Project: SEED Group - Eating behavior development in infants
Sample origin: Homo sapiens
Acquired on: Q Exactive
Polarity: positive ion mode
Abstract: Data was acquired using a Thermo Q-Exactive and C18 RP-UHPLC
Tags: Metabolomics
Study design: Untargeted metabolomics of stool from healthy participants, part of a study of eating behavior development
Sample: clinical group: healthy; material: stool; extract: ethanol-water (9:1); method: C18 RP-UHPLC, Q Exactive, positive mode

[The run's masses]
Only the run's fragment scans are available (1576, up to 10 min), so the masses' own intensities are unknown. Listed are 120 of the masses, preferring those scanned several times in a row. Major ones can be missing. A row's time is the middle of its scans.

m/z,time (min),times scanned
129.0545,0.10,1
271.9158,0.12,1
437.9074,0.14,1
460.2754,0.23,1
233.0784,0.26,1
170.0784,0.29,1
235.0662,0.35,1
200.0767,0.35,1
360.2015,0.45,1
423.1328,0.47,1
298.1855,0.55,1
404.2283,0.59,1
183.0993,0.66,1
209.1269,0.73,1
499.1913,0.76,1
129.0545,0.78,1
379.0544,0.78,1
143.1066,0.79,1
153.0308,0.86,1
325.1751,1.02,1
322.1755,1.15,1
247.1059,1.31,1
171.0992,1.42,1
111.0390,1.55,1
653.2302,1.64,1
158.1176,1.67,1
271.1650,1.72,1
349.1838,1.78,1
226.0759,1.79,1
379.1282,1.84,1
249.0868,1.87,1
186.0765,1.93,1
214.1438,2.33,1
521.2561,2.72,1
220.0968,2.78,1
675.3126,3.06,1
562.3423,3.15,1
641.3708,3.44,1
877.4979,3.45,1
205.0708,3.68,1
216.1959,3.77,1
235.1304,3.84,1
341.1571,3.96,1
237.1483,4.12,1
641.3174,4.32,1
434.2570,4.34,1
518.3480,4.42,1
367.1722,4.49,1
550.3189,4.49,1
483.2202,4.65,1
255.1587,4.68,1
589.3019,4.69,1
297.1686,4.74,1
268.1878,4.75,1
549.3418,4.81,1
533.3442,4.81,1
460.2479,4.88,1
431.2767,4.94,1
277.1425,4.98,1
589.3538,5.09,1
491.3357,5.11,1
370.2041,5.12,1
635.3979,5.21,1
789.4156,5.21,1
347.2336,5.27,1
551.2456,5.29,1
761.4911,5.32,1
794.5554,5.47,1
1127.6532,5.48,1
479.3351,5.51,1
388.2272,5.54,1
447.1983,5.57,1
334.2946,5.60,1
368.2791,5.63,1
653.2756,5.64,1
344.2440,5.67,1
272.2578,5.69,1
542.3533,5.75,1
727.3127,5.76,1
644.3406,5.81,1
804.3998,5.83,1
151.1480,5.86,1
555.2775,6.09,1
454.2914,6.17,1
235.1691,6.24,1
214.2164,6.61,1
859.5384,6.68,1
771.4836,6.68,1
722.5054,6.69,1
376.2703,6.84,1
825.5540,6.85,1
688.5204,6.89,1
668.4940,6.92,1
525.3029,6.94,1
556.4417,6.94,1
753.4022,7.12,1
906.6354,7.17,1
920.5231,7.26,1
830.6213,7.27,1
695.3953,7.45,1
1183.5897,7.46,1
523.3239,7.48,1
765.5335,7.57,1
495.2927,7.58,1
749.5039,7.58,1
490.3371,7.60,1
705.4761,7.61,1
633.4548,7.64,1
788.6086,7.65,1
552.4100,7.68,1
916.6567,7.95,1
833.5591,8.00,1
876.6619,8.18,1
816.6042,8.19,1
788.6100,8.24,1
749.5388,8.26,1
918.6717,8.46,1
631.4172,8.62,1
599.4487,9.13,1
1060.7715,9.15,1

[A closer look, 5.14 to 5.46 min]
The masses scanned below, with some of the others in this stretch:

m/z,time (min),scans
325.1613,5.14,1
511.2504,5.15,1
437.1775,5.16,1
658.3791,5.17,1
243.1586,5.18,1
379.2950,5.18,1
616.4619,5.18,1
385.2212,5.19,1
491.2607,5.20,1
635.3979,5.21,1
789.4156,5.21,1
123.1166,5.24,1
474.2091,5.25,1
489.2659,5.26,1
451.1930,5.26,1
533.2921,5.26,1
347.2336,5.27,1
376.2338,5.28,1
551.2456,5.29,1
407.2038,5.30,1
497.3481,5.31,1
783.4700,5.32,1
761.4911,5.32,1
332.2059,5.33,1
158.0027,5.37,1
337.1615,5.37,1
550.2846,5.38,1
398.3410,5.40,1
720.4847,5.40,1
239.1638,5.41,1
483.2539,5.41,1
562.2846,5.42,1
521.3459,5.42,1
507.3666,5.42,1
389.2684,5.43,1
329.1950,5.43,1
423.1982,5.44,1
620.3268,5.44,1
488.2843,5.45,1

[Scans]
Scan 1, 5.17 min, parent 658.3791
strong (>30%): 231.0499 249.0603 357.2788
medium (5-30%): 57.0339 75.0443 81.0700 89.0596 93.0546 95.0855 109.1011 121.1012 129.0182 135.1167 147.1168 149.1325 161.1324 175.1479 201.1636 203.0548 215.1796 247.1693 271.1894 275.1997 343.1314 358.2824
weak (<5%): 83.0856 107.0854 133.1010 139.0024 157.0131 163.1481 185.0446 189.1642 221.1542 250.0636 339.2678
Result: Likely formula C33H52O12 ([M+NH4]+, ion C33H56NO12+). Estimated probability 0.99.
Fragment ions: 57.0339: C3H5O+; 75.0443: C3H7O2+; 81.0700: C6H9+; 83.0856: C6H11+; 89.0596: C4H9O2+; 93.0546: C3H9O3+; 95.0855: C7H11+; 107.0854: C8H11+; 109.1011: C8H13+; 121.1012: C9H13+; 129.0182: C5H5O4+; 135.1167: C10H15+; 147.1168: C11H15+; 149.1325: C11H17+; 157.0131: C6H5O5+; 161.1324: C12H17+; 163.1481: C12H19+; 175.1479: C13H19+; 185.0446: C8H9O5+; 189.1642: C14H21+; 201.1636: C15H21+; 203.0548: C8H11O6+; 215.1796: C16H23+; 231.0499: C9H11O7+; 247.1693: C16H23O2+; 249.0603: C9H13O8+; 271.1894: C15H27O4+; 275.1997: C18H27O2+; 343.1314: C23H19O3+; 357.2788: C24H37O2+

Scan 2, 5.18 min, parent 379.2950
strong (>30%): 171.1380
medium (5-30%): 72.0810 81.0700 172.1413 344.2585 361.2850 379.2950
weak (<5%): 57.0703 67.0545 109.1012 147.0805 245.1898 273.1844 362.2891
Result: Tentative composition C22H39N2O3+. This scan alone may not settle the call. Estimated probability 0.75.
Fragment ions: 67.0545: C5H7+; 72.0810: C4H10N+; 81.0700: C6H9+; 171.1380: C10H19O2+; 344.2585: C22H34NO2+ loss of H2O + NH3; 361.2850: C22H37N2O2+ loss of H2O; 379.2950: C22H39N2O3+ (precursor)

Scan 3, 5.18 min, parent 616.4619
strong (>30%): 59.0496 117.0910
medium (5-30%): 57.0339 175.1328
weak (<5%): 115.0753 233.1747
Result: Likely PPG (10), CC(O)COC(C)COC(C)COC(C)COC(C)COC(C)COC(C)COC(C)COC(C)COC(C)CO (C30H62O11, [M+NH4]+). Estimated probability 0.81. Likely class: Organooxygen compounds.
Fragment ions: 57.0339: C3H5O+; 59.0496: C3H7O+; 115.0753: C6H11O2+; 117.0910: C6H13O2+; 175.1328: C9H19O3+; 233.1747: C12H25O4+
Possible structures for C30H62O11 [M+NH4]+ (probability): PPG (10), CC(O)COC(C)COC(C)COC(C)COC(C)COC(C)COC(C)COC(C)COC(C)COC(C)CO, p=0.81; CC(O)COC(C)COC(C)COC(C)COC(C)COCC(C)OCC(C)OCC(C)OCC(C)OCC(C)O, p=0.06; something else, p=0.13

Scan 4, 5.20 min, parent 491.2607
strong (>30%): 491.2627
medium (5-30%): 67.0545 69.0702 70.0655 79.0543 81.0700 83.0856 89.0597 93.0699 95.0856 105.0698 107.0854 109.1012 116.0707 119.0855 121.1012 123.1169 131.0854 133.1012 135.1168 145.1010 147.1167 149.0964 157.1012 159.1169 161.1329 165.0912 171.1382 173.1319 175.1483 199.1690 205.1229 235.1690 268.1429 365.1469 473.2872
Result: By mass alone: 173.1319 C13H17+, 171.1382 C10H19O2+, 161.1329 C12H17+, 159.1169 C12H15+, 157.1012 C12H13+, 149.0964 C10H13O+, 147.1167 C11H15+, 145.1010 C11H13+, 135.1168 C10H15+, 131.0854 C10H11+, 123.1169 C9H15+, 121.1012 C9H13+, 119.0855 C9H11+, 116.0707 C5H10NO2+, 109.1012 C8H13+, 107.0854 C8H11+, 105.0698 C8H9+, 95.0856 C7H11+, 93.0699 C7H9+, 89.0597 C4H9O2+, 83.0856 C6H11+, 81.0700 C6H9+, 79.0543 C6H7+, 70.0655 C4H8N+, 69.0702 C5H9+, 67.0545 C5H7+. Commonly read as 89.0597 (polyethylene glycol unit), 70.0655 (proline immonium), though other structures fit. Tentative formulas, best first: C22H39N2O10+ 0.21. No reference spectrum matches.

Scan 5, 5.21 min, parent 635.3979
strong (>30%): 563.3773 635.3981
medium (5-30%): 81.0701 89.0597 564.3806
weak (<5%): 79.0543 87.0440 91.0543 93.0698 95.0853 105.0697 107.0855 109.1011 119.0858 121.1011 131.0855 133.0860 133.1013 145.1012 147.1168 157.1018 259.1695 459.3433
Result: [M+Na]+ of C30H60O12; best candidate, uncertain: CCCCCCCC(=O)OCCOCCOCCOCCOCCOCCOCCOCCOCCOCCOCC. Another ion of the same compound would help confirm this. Estimated probability 0.54.
Fragment ions: 79.0543: C6H7+; 81.0701: C6H9+; 87.0440: C4H7O2+; 89.0597: C4H9O2+; 91.0543: C7H7+; 93.0698: C7H9+; 95.0853: C7H11+; 105.0697: C8H9+; 107.0855: C8H11+; 109.1011: C8H13+; 119.0858: C9H11+; 121.1011: C9H13+; 131.0855: C10H11+; 145.1012: C11H13+; 147.1168: C11H15+; 157.1018: C12H13+; 259.1695: C17H23O2+; 635.3981: C30H60NaO12+ (precursor)

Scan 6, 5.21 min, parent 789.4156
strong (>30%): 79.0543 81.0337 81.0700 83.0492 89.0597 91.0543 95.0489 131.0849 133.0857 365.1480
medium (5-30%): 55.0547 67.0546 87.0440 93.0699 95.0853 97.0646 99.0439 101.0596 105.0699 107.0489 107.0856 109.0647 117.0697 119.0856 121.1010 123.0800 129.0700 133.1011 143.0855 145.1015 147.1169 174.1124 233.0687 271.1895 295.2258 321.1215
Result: By mass alone: 147.1169 C11H15+, 145.1015 C11H13+, 143.0855 C11H11+, 131.0849 C10H11+, 129.0700 C10H9+, 121.1010 C9H13+, 119.0856 C9H11+, 117.0697 C9H9+, 107.0856 C8H11+, 105.0699 C8H9+, 95.0853 C7H11+, 93.0699 C7H9+, 91.0543 C7H7+, 89.0597 C4H9O2+, 87.0440 C4H7O2+, 83.0492 C5H7O+, 81.0700 C6H9+, 81.0337 C5H5O+, 79.0543 C6H7+, 67.0546 C5H7+, 55.0547 C4H7+. Commonly read as 91.0543 (benzyl or tropylium), 89.0597 (polyethylene glycol unit), though other structures fit. Formula: undetermined. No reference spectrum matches.

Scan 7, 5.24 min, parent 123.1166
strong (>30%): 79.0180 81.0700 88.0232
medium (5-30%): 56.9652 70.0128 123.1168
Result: Tentative composition C9H15+. Some main peaks are unassigned, so the spectrum may be mixed.

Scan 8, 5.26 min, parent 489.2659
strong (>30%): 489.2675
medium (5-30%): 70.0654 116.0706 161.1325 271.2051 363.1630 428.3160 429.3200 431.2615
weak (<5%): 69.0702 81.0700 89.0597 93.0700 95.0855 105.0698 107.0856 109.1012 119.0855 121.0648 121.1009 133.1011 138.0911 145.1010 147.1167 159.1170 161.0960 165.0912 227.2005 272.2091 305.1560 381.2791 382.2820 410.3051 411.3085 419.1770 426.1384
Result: By mass alone: 161.1325 C12H17+, 159.1170 C12H15+, 147.1167 C11H15+, 145.1010 C11H13+, 121.1009 C9H13+, 121.0648 C8H9O+, 119.0855 C9H11+, 116.0706 C5H10NO2+, 109.1012 C8H13+, 107.0856 C8H11+, 105.0698 C8H9+, 95.0855 C7H11+, 93.0700 C7H9+, 89.0597 C4H9O2+, 81.0700 C6H9+, 70.0654 C4H8N+, 69.0702 C5H9+. Commonly read as 70.0654 (proline immonium), though other structures fit. Formula: undetermined. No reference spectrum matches.

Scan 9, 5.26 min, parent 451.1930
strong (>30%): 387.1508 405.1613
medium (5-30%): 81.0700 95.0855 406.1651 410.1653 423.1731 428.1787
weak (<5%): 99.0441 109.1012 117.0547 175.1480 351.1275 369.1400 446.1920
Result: By mass alone: 95.0855 C7H11+, 81.0700 C6H9+. Formula: undetermined. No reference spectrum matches.

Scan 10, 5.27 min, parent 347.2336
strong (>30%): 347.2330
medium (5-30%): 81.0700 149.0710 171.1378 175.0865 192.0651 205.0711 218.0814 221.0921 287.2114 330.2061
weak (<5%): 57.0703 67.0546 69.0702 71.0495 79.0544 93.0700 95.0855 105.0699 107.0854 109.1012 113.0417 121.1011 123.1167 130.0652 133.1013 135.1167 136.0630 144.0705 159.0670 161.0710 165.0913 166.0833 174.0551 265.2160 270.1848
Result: Tentative composition C20H31N2O3+. This scan alone may not settle the call. Estimated probability 0.75.
Fragment ions: 57.0703: C4H9+; 67.0546: C5H7+; 69.0702: C5H9+; 71.0495: C4H7O+; 79.0544: C6H7+; 81.0700: C6H9+; 93.0700: C7H9+; 95.0855: C7H11+; 105.0699: C8H9+; 107.0854: C8H11+; 109.1012: C8H13+; 121.1011: C9H13+; 123.1167: C9H15+; 130.0652: C9H8N+; 135.1167: C10H15+; 136.0630: C7H8N2O+•; 149.0710: C8H9N2O+; 159.0670: C10H9NO+•; 161.0710: C9H9N2O+; 165.0913: C10H13O2+; 171.1378: C10H19O2+; 174.0551: C10H8NO2+; 175.0865: C10H11N2O+; 192.0651: C10H10NO3+; 218.0814: C12H12NO3+; 221.0921: C11H13N2O3+; 265.2160: C17H29O2+ loss of C3H2N2O; 270.1848: C18H24NO+ loss of C2H7NO2; 287.2114: C18H27N2O+ loss of C2H4O2; 330.2061: C20H28NO3+ loss of NH3; 347.2330: C20H31N2O3+ (precursor)

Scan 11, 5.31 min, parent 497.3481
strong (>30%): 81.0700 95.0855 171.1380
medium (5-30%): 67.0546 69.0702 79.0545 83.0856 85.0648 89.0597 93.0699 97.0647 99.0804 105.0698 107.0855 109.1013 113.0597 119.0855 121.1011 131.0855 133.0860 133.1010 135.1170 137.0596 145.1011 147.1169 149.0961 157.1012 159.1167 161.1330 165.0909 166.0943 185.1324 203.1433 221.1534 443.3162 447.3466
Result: Tentative composition C28H49O7+. Another ion of the same compound would help confirm this. Estimated probability 0.86.
Fragment ions: 67.0546: C5H7+; 69.0702: C5H9+; 79.0545: C6H7+; 81.0700: C6H9+; 83.0856: C6H11+; 85.0648: C5H9O+; 93.0699: C7H9+; 95.0855: C7H11+; 97.0647: C6H9O+; 99.0804: C6H11O+; 105.0698: C8H9+; 107.0855: C8H11+; 109.1013: C8H13+; 113.0597: C6H9O2+; 119.0855: C9H11+; 121.1011: C9H13+; 131.0855: C10H11+; 135.1170: C10H15+; 137.0596: C8H9O2+; 145.1011: C11H13+; 147.1169: C11H15+; 149.0961: C10H13O+; 157.1012: C12H13+; 159.1167: C12H15+; 161.1330: C12H17+; 165.0909: C10H13O2+; 171.1380: C10H19O2+; 185.1324: C14H17+; 203.1433: C14H19O+; 221.1534: C14H21O2+; 443.3162: C28H43O4+ loss of 3 H2O

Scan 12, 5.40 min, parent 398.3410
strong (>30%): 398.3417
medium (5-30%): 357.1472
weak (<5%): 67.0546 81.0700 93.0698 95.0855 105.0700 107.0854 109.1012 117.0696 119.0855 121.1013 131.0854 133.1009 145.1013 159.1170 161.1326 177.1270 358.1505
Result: Tentative composition C27H44NO+. This scan alone may not settle the call.

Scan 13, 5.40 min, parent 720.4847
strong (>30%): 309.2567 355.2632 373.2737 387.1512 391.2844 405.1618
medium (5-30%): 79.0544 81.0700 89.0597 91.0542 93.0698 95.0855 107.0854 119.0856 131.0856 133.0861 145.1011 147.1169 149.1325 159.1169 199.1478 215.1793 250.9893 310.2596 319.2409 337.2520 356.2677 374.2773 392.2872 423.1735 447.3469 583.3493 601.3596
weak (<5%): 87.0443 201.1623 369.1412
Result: By mass alone: 159.1169 C12H15+, 149.1325 C11H17+, 147.1169 C11H15+, 145.1011 C11H13+, 131.0856 C10H11+, 119.0856 C9H11+, 107.0854 C8H11+, 95.0855 C7H11+, 93.0698 C7H9+, 91.0542 C7H7+, 89.0597 C4H9O2+, 81.0700 C6H9+, 79.0544 C6H7+. Formula: undetermined. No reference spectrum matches.

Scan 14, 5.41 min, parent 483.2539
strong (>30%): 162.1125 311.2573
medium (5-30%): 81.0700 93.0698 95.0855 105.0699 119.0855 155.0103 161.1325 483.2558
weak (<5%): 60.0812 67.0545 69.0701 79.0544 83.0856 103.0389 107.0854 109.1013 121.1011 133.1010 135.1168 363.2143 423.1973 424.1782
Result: By mass alone: 162.1125 C7H16NO3+, 161.1325 C12H17+, 119.0855 C9H11+, 105.0699 C8H9+, 95.0855 C7H11+, 93.0698 C7H9+, 81.0700 C6H9+. Tentative formulas, best first: C20H39N2O11+ 0.44. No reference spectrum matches.

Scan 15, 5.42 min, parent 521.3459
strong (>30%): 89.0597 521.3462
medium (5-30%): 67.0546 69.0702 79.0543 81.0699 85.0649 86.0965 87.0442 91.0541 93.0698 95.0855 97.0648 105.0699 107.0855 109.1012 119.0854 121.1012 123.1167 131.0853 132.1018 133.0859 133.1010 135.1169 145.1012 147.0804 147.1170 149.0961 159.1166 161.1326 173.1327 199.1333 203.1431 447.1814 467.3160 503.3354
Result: Losses from the precursor: H2O to 503.3354, 3 H2O to 467.3160. By mass alone: 173.1327 C13H17+, 161.1326 C12H17+, 159.1166 C12H15+, 149.0961 C10H13O+, 147.1170 C11H15+, 145.1012 C11H13+, 135.1169 C10H15+, 131.0853 C10H11+, 123.1167 C9H15+, 121.1012 C9H13+, 119.0854 C9H11+, 109.1012 C8H13+, 107.0855 C8H11+, 105.0699 C8H9+, 97.0648 C6H9O+, 95.0855 C7H11+, 93.0698 C7H9+, 91.0541 C7H7+, 89.0597 C4H9O2+, 87.0442 C4H7O2+, 86.0965 C5H12N+, 85.0649 C5H9O+, 81.0699 C6H9+, 79.0543 C6H7+, 69.0702 C5H9+, 67.0546 C5H7+. Commonly read as 91.0541 (benzyl or tropylium), 89.0597 (polyethylene glycol unit), 86.0965 (leucine or isoleucine immonium), though other structures fit. Formula: undetermined. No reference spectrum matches.

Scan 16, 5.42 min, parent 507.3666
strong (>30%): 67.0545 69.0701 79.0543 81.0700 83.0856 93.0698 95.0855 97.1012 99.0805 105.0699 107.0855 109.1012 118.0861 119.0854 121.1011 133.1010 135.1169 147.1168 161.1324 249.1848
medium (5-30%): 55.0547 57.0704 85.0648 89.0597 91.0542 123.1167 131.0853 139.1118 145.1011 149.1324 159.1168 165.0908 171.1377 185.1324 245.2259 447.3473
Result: The ion is C30H51O6+. Estimated probability 1.00.
Fragment ions: 55.0547: C4H7+; 57.0704: C4H9+; 67.0545: C5H7+; 69.0701: C5H9+; 79.0543: C6H7+; 81.0700: C6H9+; 83.0856: C6H11+; 85.0648: C5H9O+; 91.0542: C7H7+; 93.0698: C7H9+; 95.0855: C7H11+; 97.1012: C7H13+; 99.0805: C6H11O+; 105.0699: C8H9+; 107.0855: C8H11+; 109.1012: C8H13+; 119.0854: C9H11+; 121.1011: C9H13+; 123.1167: C9H15+; 131.0853: C10H11+; 135.1169: C10H15+; 139.1118: C9H15O+; 145.1011: C11H13+; 147.1168: C11H15+; 149.1324: C11H17+; 159.1168: C12H15+; 161.1324: C12H17+; 165.0908: C10H13O2+; 171.1377: C10H19O2+; 185.1324: C14H17+; 245.2259: C18H29+; 249.1848: C16H25O2+; 447.3473: C28H47O4+ loss of C2H4O2

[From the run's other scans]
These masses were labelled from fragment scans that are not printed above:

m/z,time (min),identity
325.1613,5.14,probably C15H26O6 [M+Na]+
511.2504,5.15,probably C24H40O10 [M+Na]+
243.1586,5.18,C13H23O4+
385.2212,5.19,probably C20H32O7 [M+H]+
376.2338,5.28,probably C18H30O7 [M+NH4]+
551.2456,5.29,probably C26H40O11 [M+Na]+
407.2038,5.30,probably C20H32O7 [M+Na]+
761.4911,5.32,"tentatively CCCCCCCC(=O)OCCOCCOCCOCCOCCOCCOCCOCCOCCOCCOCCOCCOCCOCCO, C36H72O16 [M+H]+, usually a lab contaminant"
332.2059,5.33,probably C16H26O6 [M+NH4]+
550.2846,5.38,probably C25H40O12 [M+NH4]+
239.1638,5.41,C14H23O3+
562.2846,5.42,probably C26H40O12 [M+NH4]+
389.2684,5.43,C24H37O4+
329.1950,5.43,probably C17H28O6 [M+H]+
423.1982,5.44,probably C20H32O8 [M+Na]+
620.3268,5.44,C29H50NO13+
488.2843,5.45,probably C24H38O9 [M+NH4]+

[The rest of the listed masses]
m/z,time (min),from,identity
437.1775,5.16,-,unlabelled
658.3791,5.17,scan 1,probably C33H52O12 [M+NH4]+
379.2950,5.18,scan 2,tentatively C22H39N2O3+
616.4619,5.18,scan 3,"likely PPG (10), C30H62O11 [M+NH4]+, usually a lab contaminant"
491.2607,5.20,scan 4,unlabelled
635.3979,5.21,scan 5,"tentatively CCCCCCCC(=O)OCCOCCOCCOCCOCCOCCOCCOCCOCCOCCOCC, C30H60O12 [M+Na]+, usually a lab contaminant"
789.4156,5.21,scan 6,unlabelled
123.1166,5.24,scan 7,tentatively C9H15+ (the spectrum may be mixed)
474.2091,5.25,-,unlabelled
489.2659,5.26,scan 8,unlabelled
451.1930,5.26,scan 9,unlabelled
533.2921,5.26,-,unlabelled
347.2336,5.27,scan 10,tentatively C20H31N2O3+
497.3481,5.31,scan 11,tentatively C28H49O7+
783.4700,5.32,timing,"probably [M+Na]+ of the molecule that gives 761.4911 (C36H72O16), usually a lab contaminant"
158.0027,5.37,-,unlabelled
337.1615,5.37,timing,probably [M+Na]+ of the molecule that gives 332.2059 (C16H26O6)
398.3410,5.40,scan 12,tentatively C27H44NO+
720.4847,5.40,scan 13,unlabelled
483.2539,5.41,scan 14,unlabelled
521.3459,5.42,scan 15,unlabelled
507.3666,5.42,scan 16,C30H51O6+

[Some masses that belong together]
- At 5.32 min, 2 masses probably come from one molecule, tentatively CCCCCCCC(=O)OCCOCCOCCOCCOCCOCCOCCOCCOCCOCCOCCOCCOCCOCCO (C36H72O16), usually a lab contaminant: 761.4911 [M+H]+ and 783.4700 [M+Na]+.
- At 5.33 min, 2 masses probably come from one molecule, C16H26O6: 332.2059 [M+NH4]+ and 337.1615 [M+Na]+.